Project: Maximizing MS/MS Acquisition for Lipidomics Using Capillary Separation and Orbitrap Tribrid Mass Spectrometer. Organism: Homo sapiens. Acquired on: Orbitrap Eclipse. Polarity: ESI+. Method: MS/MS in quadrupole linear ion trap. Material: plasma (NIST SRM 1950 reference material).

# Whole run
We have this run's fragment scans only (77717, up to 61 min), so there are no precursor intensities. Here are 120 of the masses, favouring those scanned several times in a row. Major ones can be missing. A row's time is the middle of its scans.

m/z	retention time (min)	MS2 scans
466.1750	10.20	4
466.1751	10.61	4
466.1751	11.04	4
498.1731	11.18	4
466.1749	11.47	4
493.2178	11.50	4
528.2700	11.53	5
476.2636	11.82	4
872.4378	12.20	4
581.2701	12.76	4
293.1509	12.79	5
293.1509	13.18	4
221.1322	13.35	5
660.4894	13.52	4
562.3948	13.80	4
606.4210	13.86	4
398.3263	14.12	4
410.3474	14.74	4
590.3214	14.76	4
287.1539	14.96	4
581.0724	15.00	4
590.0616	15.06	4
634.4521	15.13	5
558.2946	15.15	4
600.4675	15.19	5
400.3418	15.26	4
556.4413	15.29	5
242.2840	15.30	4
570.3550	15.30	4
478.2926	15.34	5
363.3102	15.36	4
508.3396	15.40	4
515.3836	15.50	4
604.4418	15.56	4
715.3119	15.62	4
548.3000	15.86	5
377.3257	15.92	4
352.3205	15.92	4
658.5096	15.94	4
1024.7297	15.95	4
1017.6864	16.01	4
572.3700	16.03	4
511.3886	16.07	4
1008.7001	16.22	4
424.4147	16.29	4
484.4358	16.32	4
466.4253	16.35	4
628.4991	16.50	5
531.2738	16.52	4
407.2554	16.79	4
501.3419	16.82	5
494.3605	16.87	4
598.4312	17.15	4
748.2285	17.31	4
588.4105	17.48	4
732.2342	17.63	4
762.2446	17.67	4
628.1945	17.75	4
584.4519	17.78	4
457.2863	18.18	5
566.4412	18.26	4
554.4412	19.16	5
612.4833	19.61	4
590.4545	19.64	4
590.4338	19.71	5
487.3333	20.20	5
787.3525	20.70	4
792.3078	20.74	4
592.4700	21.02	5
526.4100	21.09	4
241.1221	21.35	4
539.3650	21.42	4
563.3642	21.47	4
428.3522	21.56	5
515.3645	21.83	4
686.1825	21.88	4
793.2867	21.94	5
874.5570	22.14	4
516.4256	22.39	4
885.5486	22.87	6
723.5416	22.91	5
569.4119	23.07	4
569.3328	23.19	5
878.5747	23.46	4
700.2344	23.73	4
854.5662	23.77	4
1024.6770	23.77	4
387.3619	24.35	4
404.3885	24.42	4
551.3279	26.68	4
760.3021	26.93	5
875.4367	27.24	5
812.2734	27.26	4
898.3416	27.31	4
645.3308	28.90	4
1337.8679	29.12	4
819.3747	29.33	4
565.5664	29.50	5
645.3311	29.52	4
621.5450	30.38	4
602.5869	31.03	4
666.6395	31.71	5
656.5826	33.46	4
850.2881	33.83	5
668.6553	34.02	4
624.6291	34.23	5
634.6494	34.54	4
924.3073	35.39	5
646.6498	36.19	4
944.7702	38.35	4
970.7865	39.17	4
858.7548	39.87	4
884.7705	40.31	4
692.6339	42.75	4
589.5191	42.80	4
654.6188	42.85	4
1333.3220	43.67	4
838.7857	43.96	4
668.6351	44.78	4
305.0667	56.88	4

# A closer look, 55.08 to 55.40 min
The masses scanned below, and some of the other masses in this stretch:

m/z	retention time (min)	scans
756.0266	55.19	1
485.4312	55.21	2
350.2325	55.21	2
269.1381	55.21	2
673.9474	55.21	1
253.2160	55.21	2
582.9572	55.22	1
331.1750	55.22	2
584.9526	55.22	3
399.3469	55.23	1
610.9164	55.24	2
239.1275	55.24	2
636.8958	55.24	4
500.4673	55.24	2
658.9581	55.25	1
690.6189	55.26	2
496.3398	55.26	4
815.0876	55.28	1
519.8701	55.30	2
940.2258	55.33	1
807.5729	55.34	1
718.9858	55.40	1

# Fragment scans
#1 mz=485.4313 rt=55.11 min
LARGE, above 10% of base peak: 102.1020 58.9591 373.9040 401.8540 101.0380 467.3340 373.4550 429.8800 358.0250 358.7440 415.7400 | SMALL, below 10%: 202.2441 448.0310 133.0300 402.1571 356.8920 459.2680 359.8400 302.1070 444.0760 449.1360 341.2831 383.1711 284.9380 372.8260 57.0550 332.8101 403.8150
Unassigned.

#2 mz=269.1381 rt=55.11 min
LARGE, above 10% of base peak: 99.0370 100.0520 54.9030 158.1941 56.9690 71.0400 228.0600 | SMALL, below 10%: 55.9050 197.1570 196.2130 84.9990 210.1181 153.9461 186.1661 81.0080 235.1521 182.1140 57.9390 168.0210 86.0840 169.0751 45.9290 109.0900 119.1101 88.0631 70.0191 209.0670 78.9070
Tentative composition C14H21O5+. This ion alone may not settle the call. Some main peaks are unassigned, so the spectrum may be mixed.

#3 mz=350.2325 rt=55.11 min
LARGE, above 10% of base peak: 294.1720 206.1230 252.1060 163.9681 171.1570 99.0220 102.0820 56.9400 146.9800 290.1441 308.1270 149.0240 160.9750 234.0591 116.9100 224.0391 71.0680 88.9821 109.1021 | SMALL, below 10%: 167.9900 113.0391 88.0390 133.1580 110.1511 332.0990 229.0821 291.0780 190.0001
Tentative composition C20H32NO4+. Some main peaks are unassigned, so the spectrum may be mixed.

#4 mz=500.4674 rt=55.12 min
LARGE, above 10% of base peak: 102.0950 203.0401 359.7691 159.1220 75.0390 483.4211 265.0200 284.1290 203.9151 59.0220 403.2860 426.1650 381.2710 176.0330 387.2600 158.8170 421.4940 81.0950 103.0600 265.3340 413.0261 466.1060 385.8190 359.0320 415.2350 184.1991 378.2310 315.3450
Tentative composition C30H62NO4+. Some main peaks are unassigned, so the spectrum may be mixed.

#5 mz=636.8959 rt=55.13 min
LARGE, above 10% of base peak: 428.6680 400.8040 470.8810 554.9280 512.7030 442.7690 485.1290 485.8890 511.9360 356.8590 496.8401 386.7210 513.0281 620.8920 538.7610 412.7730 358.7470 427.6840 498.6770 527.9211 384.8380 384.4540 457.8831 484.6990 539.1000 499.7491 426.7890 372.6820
Likely inorganic or metal-containing ion. Confidence 0.65.

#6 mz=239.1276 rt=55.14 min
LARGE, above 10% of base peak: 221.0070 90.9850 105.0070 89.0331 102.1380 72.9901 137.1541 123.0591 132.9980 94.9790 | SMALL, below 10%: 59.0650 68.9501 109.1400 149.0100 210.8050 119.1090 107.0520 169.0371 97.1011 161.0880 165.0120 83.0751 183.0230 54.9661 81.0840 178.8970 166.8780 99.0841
Tentative composition C13H19O4+. This ion alone may not settle the call. Some main peaks are unassigned, so the spectrum may be mixed.

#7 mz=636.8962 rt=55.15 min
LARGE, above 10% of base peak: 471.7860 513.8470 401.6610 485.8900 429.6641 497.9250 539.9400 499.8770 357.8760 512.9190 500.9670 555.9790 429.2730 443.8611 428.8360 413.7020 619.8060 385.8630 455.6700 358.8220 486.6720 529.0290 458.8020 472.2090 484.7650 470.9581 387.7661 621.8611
Likely inorganic or metal-containing ion. Confidence 0.65.

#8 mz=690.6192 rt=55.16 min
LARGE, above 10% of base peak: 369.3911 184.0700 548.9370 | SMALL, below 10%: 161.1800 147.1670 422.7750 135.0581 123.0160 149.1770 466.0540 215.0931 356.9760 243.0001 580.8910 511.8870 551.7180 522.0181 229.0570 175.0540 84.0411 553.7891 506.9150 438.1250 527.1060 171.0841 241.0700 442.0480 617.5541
Tentative composition C47H80NO2+. A better scan would help confirm this. Some main peaks are unassigned, so the spectrum may be mixed.

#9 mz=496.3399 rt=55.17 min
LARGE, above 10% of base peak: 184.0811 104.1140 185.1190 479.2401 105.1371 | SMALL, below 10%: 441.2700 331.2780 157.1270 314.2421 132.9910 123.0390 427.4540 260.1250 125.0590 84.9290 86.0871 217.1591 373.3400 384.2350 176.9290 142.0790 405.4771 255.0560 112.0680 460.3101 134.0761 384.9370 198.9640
Tentative composition C24H51NO7P+.

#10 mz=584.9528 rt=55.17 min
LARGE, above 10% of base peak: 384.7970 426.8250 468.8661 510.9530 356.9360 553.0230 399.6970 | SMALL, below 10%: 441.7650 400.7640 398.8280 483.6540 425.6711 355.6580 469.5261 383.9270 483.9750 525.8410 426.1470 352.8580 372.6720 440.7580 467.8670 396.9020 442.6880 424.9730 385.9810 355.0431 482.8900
Likely inorganic or metal-containing ion. Confidence 0.65.

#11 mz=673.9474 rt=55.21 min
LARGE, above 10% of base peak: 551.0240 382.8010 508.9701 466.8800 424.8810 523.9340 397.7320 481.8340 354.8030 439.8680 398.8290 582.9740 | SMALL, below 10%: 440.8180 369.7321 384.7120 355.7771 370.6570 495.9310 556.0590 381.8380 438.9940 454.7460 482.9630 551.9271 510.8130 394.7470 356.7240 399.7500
Likely inorganic or metal-containing ion. Confidence 0.65.

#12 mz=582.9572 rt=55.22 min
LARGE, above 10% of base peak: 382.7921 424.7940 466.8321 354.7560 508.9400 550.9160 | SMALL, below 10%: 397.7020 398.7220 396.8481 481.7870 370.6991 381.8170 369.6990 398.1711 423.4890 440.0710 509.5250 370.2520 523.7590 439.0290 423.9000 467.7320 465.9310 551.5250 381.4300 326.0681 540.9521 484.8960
Likely inorganic or metal-containing ion. Confidence 0.65.

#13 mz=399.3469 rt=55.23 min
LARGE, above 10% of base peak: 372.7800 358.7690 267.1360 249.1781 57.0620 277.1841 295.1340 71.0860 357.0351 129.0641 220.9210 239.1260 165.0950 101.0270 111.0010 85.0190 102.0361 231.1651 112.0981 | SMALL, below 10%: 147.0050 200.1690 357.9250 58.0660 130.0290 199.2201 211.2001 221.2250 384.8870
Tentative composition C24H47O4+. Some main peaks are unassigned, so the spectrum may be mixed.

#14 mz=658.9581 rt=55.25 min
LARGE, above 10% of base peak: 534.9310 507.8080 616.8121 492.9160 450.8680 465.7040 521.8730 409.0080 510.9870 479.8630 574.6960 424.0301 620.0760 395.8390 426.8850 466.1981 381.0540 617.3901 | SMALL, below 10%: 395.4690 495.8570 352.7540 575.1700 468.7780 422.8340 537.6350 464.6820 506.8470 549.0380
Likely inorganic or metal-containing ion. Confidence 0.65.

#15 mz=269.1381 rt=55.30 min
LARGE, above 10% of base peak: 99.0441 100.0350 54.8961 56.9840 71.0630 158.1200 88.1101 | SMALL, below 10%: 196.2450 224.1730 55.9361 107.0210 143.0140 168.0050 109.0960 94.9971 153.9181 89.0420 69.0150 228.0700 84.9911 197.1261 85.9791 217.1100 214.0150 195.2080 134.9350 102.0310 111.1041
Tentative composition C14H21O5+. Some main peaks are unassigned, so the spectrum may be mixed.

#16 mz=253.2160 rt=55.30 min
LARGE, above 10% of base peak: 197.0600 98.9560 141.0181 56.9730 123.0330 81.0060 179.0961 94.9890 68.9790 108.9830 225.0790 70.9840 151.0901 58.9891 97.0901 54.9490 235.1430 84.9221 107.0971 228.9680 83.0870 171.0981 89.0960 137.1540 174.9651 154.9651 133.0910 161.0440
No confident match or formula.

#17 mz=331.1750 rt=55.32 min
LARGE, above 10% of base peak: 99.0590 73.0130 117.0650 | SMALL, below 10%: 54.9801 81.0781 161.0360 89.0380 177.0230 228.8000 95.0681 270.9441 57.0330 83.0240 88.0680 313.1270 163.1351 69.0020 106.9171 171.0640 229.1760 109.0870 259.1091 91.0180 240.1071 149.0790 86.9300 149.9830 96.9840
No annotation.

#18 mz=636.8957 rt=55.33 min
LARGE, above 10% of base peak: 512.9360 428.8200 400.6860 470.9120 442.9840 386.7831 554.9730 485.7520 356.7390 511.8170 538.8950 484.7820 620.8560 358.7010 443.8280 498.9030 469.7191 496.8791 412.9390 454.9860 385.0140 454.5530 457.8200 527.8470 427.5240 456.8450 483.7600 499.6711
Likely inorganic or metal-containing ion. Confidence 0.65.

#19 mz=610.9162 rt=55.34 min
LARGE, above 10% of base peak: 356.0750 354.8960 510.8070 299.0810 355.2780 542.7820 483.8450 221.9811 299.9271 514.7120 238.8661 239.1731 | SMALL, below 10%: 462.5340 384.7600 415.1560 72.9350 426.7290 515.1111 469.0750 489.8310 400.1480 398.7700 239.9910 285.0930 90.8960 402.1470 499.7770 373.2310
Likely inorganic or metal-containing ion. Confidence 0.65.

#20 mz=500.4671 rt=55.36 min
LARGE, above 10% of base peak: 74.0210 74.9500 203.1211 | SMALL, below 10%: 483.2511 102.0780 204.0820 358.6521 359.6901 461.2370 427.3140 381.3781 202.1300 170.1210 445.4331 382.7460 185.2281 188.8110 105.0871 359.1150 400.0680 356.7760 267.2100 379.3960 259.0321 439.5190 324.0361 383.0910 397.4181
Tentative composition C30H62NO4+. A better scan would help confirm this. Some main peaks are unassigned, so the spectrum may be mixed.

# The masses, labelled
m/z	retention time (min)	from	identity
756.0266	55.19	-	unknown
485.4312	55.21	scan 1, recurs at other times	unknown (perhaps background, or a peak's tail)
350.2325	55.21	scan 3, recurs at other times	tentatively C20H32NO4+ (the spectrum may be mixed) (perhaps background, or a peak's tail)
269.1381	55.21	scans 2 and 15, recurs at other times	tentatively C14H21O5+ (the spectrum may be mixed) (perhaps background, or a peak's tail)
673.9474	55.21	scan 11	probably an inorganic or metal-containing ion
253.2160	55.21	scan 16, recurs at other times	unknown (perhaps background, or a peak's tail)
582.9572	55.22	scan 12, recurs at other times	probably an inorganic or metal-containing ion (perhaps background, or a peak's tail)
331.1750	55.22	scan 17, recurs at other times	unknown (perhaps background, or a peak's tail)
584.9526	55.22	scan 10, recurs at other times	probably an inorganic or metal-containing ion (perhaps background, or a peak's tail)
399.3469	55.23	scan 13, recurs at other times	tentatively C24H47O4+ (the spectrum may be mixed) (perhaps background, or a peak's tail)
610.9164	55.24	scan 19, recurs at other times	probably an inorganic or metal-containing ion (perhaps background, or a peak's tail)
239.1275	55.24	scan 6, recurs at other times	tentatively C13H19O4+ (the spectrum may be mixed) (perhaps background, or a peak's tail)
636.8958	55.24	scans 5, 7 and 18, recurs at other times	probably an inorganic or metal-containing ion (perhaps background, or a peak's tail)
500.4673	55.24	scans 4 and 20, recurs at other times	tentatively C30H62NO4+ (the spectrum may be mixed) (perhaps background, or a peak's tail)
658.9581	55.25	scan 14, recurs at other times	probably an inorganic or metal-containing ion (perhaps background, or a peak's tail)
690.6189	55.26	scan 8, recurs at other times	tentatively C47H80NO2+ (the spectrum may be mixed) (perhaps background, or a peak's tail)
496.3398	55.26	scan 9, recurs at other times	tentatively C24H51NO7P+ (perhaps background, or a peak's tail)
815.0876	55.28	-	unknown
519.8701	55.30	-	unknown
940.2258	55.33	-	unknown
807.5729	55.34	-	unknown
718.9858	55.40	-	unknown